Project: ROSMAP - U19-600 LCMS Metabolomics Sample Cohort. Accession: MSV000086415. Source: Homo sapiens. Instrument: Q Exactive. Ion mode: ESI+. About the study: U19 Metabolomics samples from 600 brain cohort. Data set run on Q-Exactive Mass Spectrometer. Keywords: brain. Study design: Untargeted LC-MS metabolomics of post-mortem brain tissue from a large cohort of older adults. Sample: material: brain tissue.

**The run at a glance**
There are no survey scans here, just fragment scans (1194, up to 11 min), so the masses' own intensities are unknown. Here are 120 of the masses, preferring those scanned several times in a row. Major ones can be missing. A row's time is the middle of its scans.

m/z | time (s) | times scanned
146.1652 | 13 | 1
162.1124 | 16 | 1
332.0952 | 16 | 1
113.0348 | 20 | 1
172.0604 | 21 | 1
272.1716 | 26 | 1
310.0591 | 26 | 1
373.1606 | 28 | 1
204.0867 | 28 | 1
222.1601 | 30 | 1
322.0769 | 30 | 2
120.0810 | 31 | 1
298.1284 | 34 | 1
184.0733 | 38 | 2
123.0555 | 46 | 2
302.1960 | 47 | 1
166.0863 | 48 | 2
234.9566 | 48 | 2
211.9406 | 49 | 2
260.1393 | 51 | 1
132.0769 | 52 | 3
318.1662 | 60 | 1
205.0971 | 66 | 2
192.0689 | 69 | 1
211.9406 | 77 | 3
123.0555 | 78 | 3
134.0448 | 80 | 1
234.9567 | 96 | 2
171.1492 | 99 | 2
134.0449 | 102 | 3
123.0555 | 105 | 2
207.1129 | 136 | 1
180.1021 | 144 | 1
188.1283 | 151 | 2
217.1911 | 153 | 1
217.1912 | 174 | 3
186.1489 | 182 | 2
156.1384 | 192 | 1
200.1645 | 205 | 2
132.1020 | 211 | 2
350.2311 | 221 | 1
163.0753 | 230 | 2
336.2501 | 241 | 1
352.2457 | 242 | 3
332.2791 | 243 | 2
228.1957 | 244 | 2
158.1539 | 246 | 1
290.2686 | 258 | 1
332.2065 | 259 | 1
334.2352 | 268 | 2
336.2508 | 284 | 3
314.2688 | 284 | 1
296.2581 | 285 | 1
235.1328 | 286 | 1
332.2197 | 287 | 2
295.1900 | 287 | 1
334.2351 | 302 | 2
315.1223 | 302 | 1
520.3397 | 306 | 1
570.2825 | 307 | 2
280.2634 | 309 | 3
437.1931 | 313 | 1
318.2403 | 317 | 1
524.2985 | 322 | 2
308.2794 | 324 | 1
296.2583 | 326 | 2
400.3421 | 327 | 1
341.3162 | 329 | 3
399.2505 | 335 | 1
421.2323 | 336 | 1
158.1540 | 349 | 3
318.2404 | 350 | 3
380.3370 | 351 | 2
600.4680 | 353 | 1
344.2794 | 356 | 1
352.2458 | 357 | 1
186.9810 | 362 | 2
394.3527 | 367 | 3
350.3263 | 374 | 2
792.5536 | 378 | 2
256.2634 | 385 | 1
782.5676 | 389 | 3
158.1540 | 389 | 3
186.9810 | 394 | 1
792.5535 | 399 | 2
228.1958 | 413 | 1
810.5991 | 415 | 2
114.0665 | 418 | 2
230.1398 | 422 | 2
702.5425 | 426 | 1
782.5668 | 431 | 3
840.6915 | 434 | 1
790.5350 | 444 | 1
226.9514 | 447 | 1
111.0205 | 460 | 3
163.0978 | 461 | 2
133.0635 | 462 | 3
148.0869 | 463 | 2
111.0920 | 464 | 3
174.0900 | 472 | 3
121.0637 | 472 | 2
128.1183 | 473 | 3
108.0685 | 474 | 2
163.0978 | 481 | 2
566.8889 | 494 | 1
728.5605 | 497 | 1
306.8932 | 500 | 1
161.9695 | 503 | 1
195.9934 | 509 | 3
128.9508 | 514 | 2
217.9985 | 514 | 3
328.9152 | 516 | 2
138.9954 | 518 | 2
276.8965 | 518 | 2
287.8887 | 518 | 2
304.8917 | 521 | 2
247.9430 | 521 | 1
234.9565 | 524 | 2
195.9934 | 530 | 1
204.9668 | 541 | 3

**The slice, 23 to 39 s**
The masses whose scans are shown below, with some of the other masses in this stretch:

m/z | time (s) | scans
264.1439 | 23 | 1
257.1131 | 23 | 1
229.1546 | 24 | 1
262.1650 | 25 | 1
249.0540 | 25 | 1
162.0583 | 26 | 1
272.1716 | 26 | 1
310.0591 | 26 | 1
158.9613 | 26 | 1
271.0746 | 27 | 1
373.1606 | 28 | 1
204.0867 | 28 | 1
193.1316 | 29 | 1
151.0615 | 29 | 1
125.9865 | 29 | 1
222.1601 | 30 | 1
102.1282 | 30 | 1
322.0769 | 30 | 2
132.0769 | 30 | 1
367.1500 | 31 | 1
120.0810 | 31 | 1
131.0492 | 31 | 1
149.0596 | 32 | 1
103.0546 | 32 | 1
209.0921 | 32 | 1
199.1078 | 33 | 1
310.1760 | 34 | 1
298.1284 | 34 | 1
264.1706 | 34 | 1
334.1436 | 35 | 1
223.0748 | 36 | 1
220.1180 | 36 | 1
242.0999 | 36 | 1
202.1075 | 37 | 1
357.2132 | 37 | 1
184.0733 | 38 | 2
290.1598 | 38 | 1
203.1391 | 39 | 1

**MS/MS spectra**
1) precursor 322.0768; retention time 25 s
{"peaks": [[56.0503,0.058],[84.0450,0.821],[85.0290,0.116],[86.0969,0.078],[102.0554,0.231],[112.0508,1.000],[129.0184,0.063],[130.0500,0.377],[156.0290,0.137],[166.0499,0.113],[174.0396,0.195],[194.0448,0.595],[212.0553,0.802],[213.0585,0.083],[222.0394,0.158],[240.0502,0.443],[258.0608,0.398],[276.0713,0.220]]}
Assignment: Ion C11H16NO10+, likely [M+H]+ of C11H15NO10; structure open. Likely class: Carboxylic acids and derivatives.
Annotated peaks:
- 276.0713 C10H14NO8+ (CH2O2 lost)
- 258.0608 C10H12NO7+ (CH2O2 + H2O lost)
- 240.0502 C10H10NO6+
- 222.0394 C10H8NO5+
- 212.0553 C9H10NO5+
- 194.0448 C9H8NO4+
- 174.0396 C6H8NO5+
- 166.0499 C8H8NO3+
- 156.0290 C6H6NO4+
- 130.0500 C5H8NO3+
- 129.0184 C5H5O4+
- 102.0554 C4H8NO2+
- 86.0969 C5H12N+
- 85.0290 C4H5O2+
- 84.0450 C4H6NO+
- 56.0503 C3H6N+
Structure candidates for C11H15NO10 [M+H]+, most likely first:
- O=C(O)CCC(NC(=O)CC(O)(CC(=O)O)C(=O)O)C(=O)O 6%
- O=C(O)CCC(NC(=O)C(O)(CC(=O)O)CC(=O)O)C(=O)O 5%
- not listed 89%

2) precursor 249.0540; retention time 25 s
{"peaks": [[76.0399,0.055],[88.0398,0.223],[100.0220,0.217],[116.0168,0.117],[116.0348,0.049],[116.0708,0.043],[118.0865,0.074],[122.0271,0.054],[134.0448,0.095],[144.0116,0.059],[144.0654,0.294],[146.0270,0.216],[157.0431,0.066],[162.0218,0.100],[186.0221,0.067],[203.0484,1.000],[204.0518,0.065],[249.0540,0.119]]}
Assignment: Ion C8H13N2O5S+, likely [M+H]+ of C8H12N2O5S; structure open. Likely class: Carboxylic acids and derivatives.
Annotated peaks:
- 249.0540 C8H13N2O5S+ precursor
- 203.0484 C7H11N2O3S+ (CH2O2 lost)
- 186.0221 C7H8NO3S+ (CH5NO2 lost)
- 162.0218 C5H8NO3S+ (C3H5NO2 lost)
- 157.0431 C6H9N2OS+ (C2H4O4 lost)
- 146.0270 C5H8NO2S+
- 144.0654 C6H10NO3+
- 144.0116 C5H6NO2S+
- 134.0448 C4H8NO4+
- 122.0271 C3H8NO2S+
- 118.0865 C5H12NO2+
- 116.0708 C5H10NO2+
- 116.0348 C4H6NO3+
- 116.0168 C4H6NOS+
- 100.0220 C4H6NS+
- 88.0398 C3H6NO2+
- 76.0399 C2H6NO2+
Structure candidates for C8H12N2O5S [M+H]+, most likely first:
- CC1(C(=O)O)NC(C(=O)NCC(=O)O)CS1 (in silico) 11%
- O=C(O)CNC(=O)C1CSCC(C(=O)O)N1 (in silico) 8%
- not listed 81%

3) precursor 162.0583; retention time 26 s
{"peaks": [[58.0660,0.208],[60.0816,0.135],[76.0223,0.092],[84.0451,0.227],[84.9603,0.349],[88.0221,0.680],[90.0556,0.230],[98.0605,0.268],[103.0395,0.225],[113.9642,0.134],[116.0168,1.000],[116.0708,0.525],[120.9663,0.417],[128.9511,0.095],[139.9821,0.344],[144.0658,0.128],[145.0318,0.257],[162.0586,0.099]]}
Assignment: Ion formula C6H12NO2S+; adduct and structure open.
Annotated peaks:
- 162.0586 C6H12NO2S+ precursor
- 145.0318 C6H9O2S+ (NH3 lost)
- 116.0708 C5H10NO2+ (CH2S lost)
- 116.0168 C4H6NOS+ (C2H6O lost)
- 98.0605 C5H8NO+ (CH4OS lost)
- 90.0556 C3H8NO2+ (C3H4S lost)
- 88.0221 C3H6NS+ (C3H6O2 lost)
- 84.0451 C4H6NO+ (C2H6OS lost)
- 76.0223 C2H6NS+ (C4H6O2 lost)
- 60.0816 C3H10N+
- 58.0660 C3H8N+

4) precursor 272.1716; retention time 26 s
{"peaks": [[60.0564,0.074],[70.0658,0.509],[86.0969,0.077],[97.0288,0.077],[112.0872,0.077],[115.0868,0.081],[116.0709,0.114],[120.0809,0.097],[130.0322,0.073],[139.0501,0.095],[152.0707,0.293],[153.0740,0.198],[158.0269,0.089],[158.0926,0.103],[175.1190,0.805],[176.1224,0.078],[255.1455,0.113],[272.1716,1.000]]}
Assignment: Ion C11H22N5O3+, likely [M+H]+ of C11H21N5O3; structure open. Likely class: Carboxylic acids and derivatives.
Annotated peaks:
- 272.1716 C11H22N5O3+ precursor
- 255.1455 C11H19N4O3+ (NH3 lost)
- 175.1190 C6H15N4O2+ (C5H7NO lost)
- 158.0926 C6H12N3O2+
- 152.0707 C8H10NO2+
- 139.0501 C6H7N2O2+
- 120.0809 C8H10N+
- 116.0709 C5H10NO2+
- 115.0868 C5H11N2O+
- 112.0872 C5H10N3+
- 97.0288 C5H5O2+
- 86.0969 C5H12N+
- 70.0658 C4H8N+
Structure candidates for C11H21N5O3 [M+H]+, most likely first:
- Prolylarginine, N=C(N)NCCCC(NC(=O)C1CCCN1)C(=O)O 10%
- NC(N)=NCCCC(N)C(=O)N1CCCC1C(=O)O 10%
- not listed 80%

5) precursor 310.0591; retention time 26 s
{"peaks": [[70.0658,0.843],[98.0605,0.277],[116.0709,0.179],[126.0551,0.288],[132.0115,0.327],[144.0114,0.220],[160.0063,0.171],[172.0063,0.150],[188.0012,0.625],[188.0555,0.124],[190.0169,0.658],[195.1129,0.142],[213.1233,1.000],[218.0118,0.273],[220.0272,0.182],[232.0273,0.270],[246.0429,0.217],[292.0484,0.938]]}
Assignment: Mass differences fit H2O to 292.0484, CH2O2 + H2O to 246.0429. Low-mass fragments fit 126.0551 C6H8NO2+, 116.0709 C5H10NO2+, 98.0605 C5H8NO+.

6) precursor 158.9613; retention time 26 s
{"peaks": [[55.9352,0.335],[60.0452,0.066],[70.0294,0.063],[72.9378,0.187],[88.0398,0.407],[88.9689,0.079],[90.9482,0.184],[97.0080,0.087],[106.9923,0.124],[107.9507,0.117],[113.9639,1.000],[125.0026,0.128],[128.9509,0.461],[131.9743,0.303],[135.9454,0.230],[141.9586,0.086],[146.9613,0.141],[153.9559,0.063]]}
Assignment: Reads as salt cluster ion.

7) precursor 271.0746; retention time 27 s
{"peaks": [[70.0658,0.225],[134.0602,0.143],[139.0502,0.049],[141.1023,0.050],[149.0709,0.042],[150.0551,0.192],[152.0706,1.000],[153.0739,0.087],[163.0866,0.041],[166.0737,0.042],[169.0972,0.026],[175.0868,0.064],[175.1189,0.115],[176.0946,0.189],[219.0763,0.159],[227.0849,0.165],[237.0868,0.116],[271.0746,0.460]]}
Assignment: Tentatively Cc1ncc(CO)c(C2NC(C(=O)O)CS2)c1O (C11H14N2O4S, [M+H]+).
Annotated peaks:
- 271.0746 C11H15N2O4S+ precursor
- 237.0868 C11H13N2O4+ (H2S lost)
- 227.0849 C10H15N2O2S+ (CO2 lost)
- 219.0763 C11H11N2O3+
- 176.0946 C10H12N2O+•
- 175.0868 C10H11N2O+ (CH4O3S lost)
- 163.0866 C9H11N2O+
- 152.0706 C8H10NO2+
- 150.0551 C8H8NO2+
- 149.0709 C8H9N2O+
- 141.1023 C7H13N2O+
- 139.0502 C6H7N2O2+
- 134.0602 C8H8NO+
- 70.0658 C4H8N+
Structure candidates for C11H14N2O4S [M+H]+, most likely first:
- Cc1ncc(CO)c(C2NC(C(=O)O)CS2)c1O 53%
- Cc1ncc(CO)c(C=NC(CS)C(=O)O)c1O (in silico) 7%
- not listed 40%

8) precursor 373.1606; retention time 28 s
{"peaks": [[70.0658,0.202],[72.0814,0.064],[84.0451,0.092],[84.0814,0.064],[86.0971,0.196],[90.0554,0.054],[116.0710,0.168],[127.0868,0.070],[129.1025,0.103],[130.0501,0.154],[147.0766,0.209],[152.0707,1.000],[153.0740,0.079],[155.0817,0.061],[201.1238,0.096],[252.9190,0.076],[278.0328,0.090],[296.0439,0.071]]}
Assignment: Formula candidates: C16H25N2O8+, score 0.47. Low-mass fragments fit 155.0817 C7H11N2O2+, 152.0707 C8H10NO2+, 147.0766 C5H11N2O3+, 130.0501 C5H8NO3+, 129.1025 C6H13N2O+, 127.0868 C6H11N2O+, 116.0710 C5H10NO2+, 90.0554 C3H8NO2+, 86.0971 C5H12N+, 84.0814 C5H10N+.

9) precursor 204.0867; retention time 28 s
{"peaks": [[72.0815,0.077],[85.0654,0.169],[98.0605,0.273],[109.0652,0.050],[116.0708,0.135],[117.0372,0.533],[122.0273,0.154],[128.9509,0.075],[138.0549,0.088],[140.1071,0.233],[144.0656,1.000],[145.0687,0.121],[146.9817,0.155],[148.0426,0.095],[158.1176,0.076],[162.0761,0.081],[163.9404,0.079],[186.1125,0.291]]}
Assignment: Ion C8H14NO5+, likely [M+H]+ of C8H13NO5; structure open. Likely class: Carboxylic acids and derivatives.
Annotated peaks:
- 162.0761 C6H12NO4+ (C2H2O lost)
- 144.0656 C6H10NO3+ (C2H4O2 lost)
- 138.0549 C7H8NO2+
- 116.0708 C5H10NO2+ (C3H4O3 lost)
- 109.0652 C7H9O+ (CH5NO4 lost)
- 98.0605 C5H8NO+
- 85.0654 C5H9O+
- 72.0815 C4H10N+

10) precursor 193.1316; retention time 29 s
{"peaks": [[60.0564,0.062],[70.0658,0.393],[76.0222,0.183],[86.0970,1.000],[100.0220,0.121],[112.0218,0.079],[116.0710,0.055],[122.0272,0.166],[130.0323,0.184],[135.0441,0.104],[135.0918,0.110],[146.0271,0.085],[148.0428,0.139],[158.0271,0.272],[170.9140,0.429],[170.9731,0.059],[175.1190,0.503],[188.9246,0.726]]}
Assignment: Low-mass fragments fit 135.0918 C8H11N2+, 116.0710 C5H10NO2+, 86.0970 C5H12N+.

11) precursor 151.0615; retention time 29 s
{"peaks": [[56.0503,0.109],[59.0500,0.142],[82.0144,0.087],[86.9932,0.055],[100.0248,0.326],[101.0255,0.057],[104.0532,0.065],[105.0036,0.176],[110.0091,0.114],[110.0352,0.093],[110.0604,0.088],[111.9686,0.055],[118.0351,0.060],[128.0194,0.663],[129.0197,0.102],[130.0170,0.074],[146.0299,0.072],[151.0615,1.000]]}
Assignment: Tentative composition C6H7N4O+. This spectrum alone may not be enough to confirm it. Some main peaks are unassigned, so the spectrum may be mixed.

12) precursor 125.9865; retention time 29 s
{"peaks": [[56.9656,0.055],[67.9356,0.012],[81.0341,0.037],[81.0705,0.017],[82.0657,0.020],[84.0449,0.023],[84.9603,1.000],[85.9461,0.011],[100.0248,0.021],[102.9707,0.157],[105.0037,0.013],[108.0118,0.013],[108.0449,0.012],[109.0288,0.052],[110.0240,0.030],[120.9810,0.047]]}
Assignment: Likely calcium adduct ion: CaC3H4NO2+.

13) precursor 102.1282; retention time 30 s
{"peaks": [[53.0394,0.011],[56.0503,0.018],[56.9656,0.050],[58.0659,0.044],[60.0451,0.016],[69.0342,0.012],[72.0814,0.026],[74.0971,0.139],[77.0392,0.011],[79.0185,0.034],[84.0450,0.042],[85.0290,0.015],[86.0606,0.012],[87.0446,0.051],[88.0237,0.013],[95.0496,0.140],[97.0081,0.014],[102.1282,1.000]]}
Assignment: Mass differences fit C2H4 to 74.0971.

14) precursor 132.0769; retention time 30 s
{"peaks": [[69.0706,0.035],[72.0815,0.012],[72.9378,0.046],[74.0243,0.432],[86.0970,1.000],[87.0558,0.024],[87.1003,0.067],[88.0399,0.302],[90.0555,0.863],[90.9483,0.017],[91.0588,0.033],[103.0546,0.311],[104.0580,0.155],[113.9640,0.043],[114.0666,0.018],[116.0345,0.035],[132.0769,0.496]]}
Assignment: Ion formula C4H10N3O2+; adduct and structure open. Likely class: Carboxylic acids and derivatives.
Annotated peaks:
- 132.0769 C4H10N3O2+ precursor
- 90.0555 C3H8NO2+ (CH2N2 lost)
- 88.0399 C3H6NO2+ (CH4N2 lost)
- 74.0243 C2H4NO2+ (C2H6N2 lost)

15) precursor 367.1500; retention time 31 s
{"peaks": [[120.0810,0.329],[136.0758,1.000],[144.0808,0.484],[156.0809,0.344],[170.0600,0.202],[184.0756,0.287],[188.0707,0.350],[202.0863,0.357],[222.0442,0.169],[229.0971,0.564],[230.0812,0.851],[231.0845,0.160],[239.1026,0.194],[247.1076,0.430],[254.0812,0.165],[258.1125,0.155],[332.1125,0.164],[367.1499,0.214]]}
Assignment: Ion C17H23N2O7+, likely [M+H]+ of C17H22N2O7; structure open.
Annotated peaks:
- 367.1499 C17H23N2O7+ precursor
- 258.1125 C15H16NO3+
- 254.0812 C15H12NO3+
- 247.1076 C13H15N2O3+
- 239.1026 C11H15N2O4+
- 230.0812 C13H12NO3+
- 229.0971 C13H13N2O2+
- 202.0863 C12H12NO2+
- 188.0707 C11H10NO2+
- 184.0756 C12H10NO+
- 170.0600 C11H8NO+
- 156.0809 C11H10N+
- 144.0808 C10H10N+
- 136.0758 C8H10NO+
- 120.0810 C8H10N+
Structure candidates for C17H22N2O7 [M+H]+, most likely first:
- Tryptophan 2-C-mannoside, NC(Cc1c(C2OC(CO)C(O)C(O)C2O)[nH]c2ccccc12)C(=O)O 28%
- 1-beta-D-Glucopyranosyl-L-tryptophan, NC(Cc1cn(C2OC(CO)C(O)C(O)C2O)c2ccccc12)C(=O)O 7%
- not listed 65%

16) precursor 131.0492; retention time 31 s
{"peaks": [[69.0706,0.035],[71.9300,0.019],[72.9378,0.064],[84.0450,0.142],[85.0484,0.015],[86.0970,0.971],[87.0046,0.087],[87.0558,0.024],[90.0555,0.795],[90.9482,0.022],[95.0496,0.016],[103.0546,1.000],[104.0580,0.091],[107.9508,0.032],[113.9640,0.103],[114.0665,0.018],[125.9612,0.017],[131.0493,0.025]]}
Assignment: Mass differences fit CO to 103.0546. Low-mass fragments fit 103.0546 C8H7+.

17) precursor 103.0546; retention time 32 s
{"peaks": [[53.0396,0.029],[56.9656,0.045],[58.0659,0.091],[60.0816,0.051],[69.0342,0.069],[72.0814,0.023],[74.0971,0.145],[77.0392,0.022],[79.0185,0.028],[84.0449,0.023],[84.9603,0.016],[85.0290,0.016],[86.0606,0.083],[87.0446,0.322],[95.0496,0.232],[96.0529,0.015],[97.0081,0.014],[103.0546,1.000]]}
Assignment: Low-mass fragments fit 77.0392 C6H5+.

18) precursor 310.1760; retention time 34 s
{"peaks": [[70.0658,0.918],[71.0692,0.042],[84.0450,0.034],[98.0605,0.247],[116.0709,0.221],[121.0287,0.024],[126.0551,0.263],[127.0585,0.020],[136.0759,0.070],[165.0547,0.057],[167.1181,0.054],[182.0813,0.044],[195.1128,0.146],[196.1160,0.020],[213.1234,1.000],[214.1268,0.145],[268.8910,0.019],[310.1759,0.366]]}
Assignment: Likely Pro-Pro-Pro, O=C(O)C1CCCN1C(=O)C1CCCN1C(=O)C1CCCN1 or a close isomer (C15H23N3O4, [M+H]+). Likely class: Polypeptides.
Annotated peaks:
- 310.1759 C15H24N3O4+ precursor
- 213.1234 C10H17N2O3+ (C5H7NO lost)
- 195.1128 C10H15N2O2+
- 182.0813 C9H12NO3+
- 167.1181 C9H15N2O+
- 165.0547 C9H9O3+
- 136.0759 C8H10NO+
- 126.0551 C6H8NO2+
- 116.0709 C5H10NO2+
- 98.0605 C5H8NO+
- 70.0658 C4H8N+

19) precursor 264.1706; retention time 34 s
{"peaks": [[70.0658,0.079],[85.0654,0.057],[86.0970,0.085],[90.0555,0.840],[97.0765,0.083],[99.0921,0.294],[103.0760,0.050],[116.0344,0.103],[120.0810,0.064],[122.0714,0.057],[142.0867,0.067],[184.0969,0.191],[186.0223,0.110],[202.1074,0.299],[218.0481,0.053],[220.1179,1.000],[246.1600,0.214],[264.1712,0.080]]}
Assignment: Mass differences fit H2O to 246.1600. Low-mass fragments fit 142.0867 C7H12NO2+, 122.0714 C6H8N3+, 120.0810 C8H10N+, 103.0760 C5H11O2+, 99.0921 C5H11N2+, 97.0765 C5H9N2+, 90.0555 C3H8NO2+, 86.0970 C5H12N+, 85.0654 C5H9O+.

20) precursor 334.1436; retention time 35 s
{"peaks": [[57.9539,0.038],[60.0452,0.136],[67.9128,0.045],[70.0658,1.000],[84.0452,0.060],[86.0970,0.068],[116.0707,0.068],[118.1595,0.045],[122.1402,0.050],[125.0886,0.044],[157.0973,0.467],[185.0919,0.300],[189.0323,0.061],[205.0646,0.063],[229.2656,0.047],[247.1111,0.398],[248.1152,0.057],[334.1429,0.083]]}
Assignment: Ion C13H24N3O5S+, likely [M+H]+ of C13H23N3O5S; structure open. Likely class: Carboxylic acids and derivatives.
Annotated peaks:
- 334.1429 C13H24N3O5S+ precursor
- 247.1111 C10H19N2O3S+ (C3H5NO2 lost)
- 205.0646 C7H13N2O3S+
- 189.0323 C6H9N2O3S+
- 185.0919 C8H13N2O3+
- 157.0973 C7H13N2O2+
- 116.0707 C5H10NO2+
- 86.0970 C5H12N+
- 84.0452 C4H6NO+
- 70.0658 C4H8N+
- 60.0452 C2H6NO+
Structure candidates for C13H23N3O5S [M+H]+, most likely first:
- Pro-Ser-Met, CSCCC(NC(=O)C(CO)NC(=O)C1CCCN1)C(=O)O 43%
- not listed 57%

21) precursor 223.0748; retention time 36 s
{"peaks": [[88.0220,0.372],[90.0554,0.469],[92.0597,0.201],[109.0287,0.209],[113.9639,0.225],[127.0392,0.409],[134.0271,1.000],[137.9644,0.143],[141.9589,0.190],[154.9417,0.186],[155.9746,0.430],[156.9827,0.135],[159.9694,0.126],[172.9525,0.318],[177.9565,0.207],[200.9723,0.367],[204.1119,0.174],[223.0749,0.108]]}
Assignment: Likely Cystathionine, NC(CCSCC(N)C(=O)O)C(=O)O (C7H14N2O4S, [M+H]+).
Annotated peaks:
- 223.0749 C7H15N2O4S+ precursor
- 134.0271 C4H8NO2S+ (C3H7NO2 lost)
- 127.0392 C6H7O3+
- 113.9639 C3NO2S+
- 109.0287 C6H5O2+
- 90.0554 C3H8NO2+
- 88.0220 C3H6NS+
Structure candidates for C7H14N2O4S [M+H]+, most likely first:
- Cystathionine, NC(CCSCC(N)C(=O)O)C(=O)O 73%
- not listed 27%

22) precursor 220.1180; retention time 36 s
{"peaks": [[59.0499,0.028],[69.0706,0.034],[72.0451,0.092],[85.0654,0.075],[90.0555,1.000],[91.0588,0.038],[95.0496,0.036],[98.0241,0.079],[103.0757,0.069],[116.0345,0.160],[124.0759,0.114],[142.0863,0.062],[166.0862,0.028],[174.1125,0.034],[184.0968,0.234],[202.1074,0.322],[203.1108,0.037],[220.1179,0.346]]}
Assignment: C9H17NO5, seen as [M+H]+. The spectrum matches pantothenic acid, CC(C)(CO)C(O)C(=O)NCCC(=O)O (MSI level 2). (Organooxygen compounds).
Annotated peaks:
- 220.1179 C9H18NO5+ precursor
- 202.1074 C9H16NO4+ (H2O lost)
- 184.0968 C9H14NO3+ (2 H2O lost)
- 174.1125 C8H16NO3+ (CH2O2 lost)
- 166.0862 C9H12NO2+ (3 H2O lost)
- 142.0863 C7H12NO2+ (C2H6O3 lost)
- 124.0759 C7H10NO+
- 116.0345 C4H6NO3+
- 103.0757 C5H11O2+
- 98.0241 C4H4NO2+
- 95.0496 C6H7O+
- 90.0555 C3H8NO2+
- 85.0654 C5H9O+
- 72.0451 C3H6NO+
- 69.0706 C5H9+
- 59.0499 C3H7O+

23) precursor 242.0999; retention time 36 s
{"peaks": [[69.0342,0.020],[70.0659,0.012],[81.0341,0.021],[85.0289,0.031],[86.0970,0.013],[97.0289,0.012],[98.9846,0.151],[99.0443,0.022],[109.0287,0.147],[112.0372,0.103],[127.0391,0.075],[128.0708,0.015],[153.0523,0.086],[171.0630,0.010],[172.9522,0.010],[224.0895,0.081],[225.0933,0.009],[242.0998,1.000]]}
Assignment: Elutes with scan 22, and together they fit one molecule, C9H17NO5, as [M+H]+ there and [M+Na]+ here. Likely pantothenic acid, CC(C)(CO)C(O)C(=O)NCCC(=O)O (C9H17NO5, [M+Na]+).
Annotated peaks:
- 242.0998 C9H17NNaO5+ precursor
- 224.0895 C9H15NNaO4+ (H2O lost)
- 171.0630 C6H12NaO4+ (C3H5NO lost)
- 153.0523 C6H10NaO3+ (C3H7NO2 lost)
- 128.0708 C6H10NO2+
- 127.0391 C6H7O3+
- 112.0372 C3H7NNaO2+
- 109.0287 C6H5O2+
- 99.0443 C5H7O2+
- 97.0289 C5H5O2+
- 86.0970 C5H12N+
- 85.0289 C4H5O2+
- 81.0341 C5H5O+
- 70.0659 C4H8N+
- 69.0342 C4H5O+
Structure candidates for C9H17NO5 [M+Na]+, most likely first:
- pantothenic acid, CC(C)(CO)C(O)C(=O)NCCC(=O)O 80%
- not listed 20%

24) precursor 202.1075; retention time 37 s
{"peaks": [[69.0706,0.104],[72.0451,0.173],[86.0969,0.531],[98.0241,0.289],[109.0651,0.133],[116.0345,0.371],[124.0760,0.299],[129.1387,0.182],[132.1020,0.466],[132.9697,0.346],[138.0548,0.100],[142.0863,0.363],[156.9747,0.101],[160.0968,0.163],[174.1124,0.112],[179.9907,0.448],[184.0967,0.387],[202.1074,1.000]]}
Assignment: Appears at about the same time as scan 22, and together they fit one molecule, C9H17NO5, as [M+H]+ there and [M+H-H2O]+ here. So this ion is probably C9H16NO4+.
Annotated peaks:
- 202.1074 C9H16NO4+ precursor
- 184.0967 C9H14NO3+ (H2O lost)
- 174.1124 C8H16NO3+ (CO lost)
- 160.0968 C7H14NO3+ (C2H2O lost)
- 142.0863 C7H12NO2+ (C2H4O2 lost)
- 138.0548 C7H8NO2+
- 132.1020 C6H14NO2+ (C3H2O2 lost)
- 124.0760 C7H10NO+ (C2H6O3 lost)
- 116.0345 C4H6NO3+ (C5H10O lost)
- 109.0651 C7H9O+ (C2H7NO3 lost)
- 98.0241 C4H4NO2+
- 86.0969 C5H12N+
- 72.0451 C3H6NO+
- 69.0706 C5H9+

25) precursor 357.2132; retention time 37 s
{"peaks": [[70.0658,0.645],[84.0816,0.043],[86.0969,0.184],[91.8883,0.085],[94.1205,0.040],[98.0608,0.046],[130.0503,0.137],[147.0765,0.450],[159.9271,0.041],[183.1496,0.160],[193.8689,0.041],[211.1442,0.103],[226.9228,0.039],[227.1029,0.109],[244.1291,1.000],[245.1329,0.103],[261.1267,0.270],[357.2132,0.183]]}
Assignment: Tentatively Ile-Pro-Gln, CCC(C)C(N)C(=O)N1CCCC1C(=O)NC(CCC(N)=O)C(=O)O or a related isomer (C16H28N4O5, [M+H]+).
Annotated peaks:
- 357.2132 C16H29N4O5+ precursor
- 244.1291 C10H18N3O4+
- 227.1029 C10H15N2O4+
- 211.1442 C11H19N2O2+
- 183.1496 C10H19N2O+
- 147.0765 C5H11N2O3+
- 130.0503 C5H8NO3+
- 98.0608 C5H8NO+
- 86.0969 C5H12N+
- 84.0816 C5H10N+
- 70.0658 C4H8N+
Structure candidates for C16H28N4O5 [M+H]+, most likely first:
- Ile-Pro-Gln, CCC(C)C(N)C(=O)N1CCCC1C(=O)NC(CCC(N)=O)C(=O)O 38%
- Leu-Pro-Gln, CC(C)CC(N)C(=O)N1CCCC1C(=O)NC(CCC(N)=O)C(=O)O 20%
- not listed 42%

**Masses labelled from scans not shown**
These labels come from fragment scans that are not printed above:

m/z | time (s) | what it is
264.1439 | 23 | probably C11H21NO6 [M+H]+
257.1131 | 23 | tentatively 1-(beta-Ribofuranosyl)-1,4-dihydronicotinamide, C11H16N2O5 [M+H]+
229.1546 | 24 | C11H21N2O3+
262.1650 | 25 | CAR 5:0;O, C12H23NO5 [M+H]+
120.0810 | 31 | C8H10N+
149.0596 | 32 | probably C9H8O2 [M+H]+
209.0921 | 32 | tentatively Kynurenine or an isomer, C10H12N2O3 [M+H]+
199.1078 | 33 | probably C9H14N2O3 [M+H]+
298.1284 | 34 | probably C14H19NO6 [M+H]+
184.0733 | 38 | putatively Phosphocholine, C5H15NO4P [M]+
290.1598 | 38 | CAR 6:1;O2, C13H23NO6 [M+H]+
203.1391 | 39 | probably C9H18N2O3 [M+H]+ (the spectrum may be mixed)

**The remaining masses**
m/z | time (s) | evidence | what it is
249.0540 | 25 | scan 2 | probably C8H12N2O5S [M+H]+
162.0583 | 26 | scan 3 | C6H12NO2S+
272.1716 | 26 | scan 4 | probably C11H21N5O3 [M+H]+
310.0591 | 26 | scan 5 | unassigned
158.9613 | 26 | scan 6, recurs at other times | probably a salt cluster ion (perhaps background, or a peak's tail)
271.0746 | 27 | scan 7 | tentatively Cc1ncc(CO)c(C2NC(C(=O)O)CS2)c1O, C11H14N2O4S [M+H]+
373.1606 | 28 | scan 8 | unassigned
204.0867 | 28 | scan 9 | probably C8H13NO5 [M+H]+
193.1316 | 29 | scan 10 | unassigned
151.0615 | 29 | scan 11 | tentatively C6H7N4O+ (the spectrum may be mixed)
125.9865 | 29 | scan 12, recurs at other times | probably a calcium adduct ion (perhaps background, or a peak's tail)
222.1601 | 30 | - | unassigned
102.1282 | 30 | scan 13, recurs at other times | unassigned (perhaps background, or a peak's tail)
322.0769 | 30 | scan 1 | probably C11H15NO10 [M+H]+
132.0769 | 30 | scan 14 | C4H10N3O2+
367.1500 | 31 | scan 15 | probably C17H22N2O7 [M+H]+
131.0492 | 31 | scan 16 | unassigned
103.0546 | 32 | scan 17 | unassigned
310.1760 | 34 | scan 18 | likely Pro-Pro-Pro or an isomer, C15H23N3O4 [M+H]+
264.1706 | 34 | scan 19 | unassigned
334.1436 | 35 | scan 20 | probably C13H23N3O5S [M+H]+
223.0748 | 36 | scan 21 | likely Cystathionine, C7H14N2O4S [M+H]+
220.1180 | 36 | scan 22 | putatively pantothenic acid, C9H17NO5 [M+H]+
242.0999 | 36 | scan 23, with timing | probably [M+Na]+ of the molecule that gives 220.1180 (putatively pantothenic acid)
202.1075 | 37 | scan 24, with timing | probably [M+H-H2O]+ of the molecule that gives 220.1180 (putatively pantothenic acid)
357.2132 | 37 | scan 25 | tentatively Ile-Pro-Gln or an isomer, C16H28N4O5 [M+H]+

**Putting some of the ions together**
- At 36 s, 3 masses probably come from one molecule, putatively pantothenic acid (C9H17NO5): 220.1180 [M+H]+, 242.0999 [M+Na]+ and 202.1075 [M+H-H2O]+.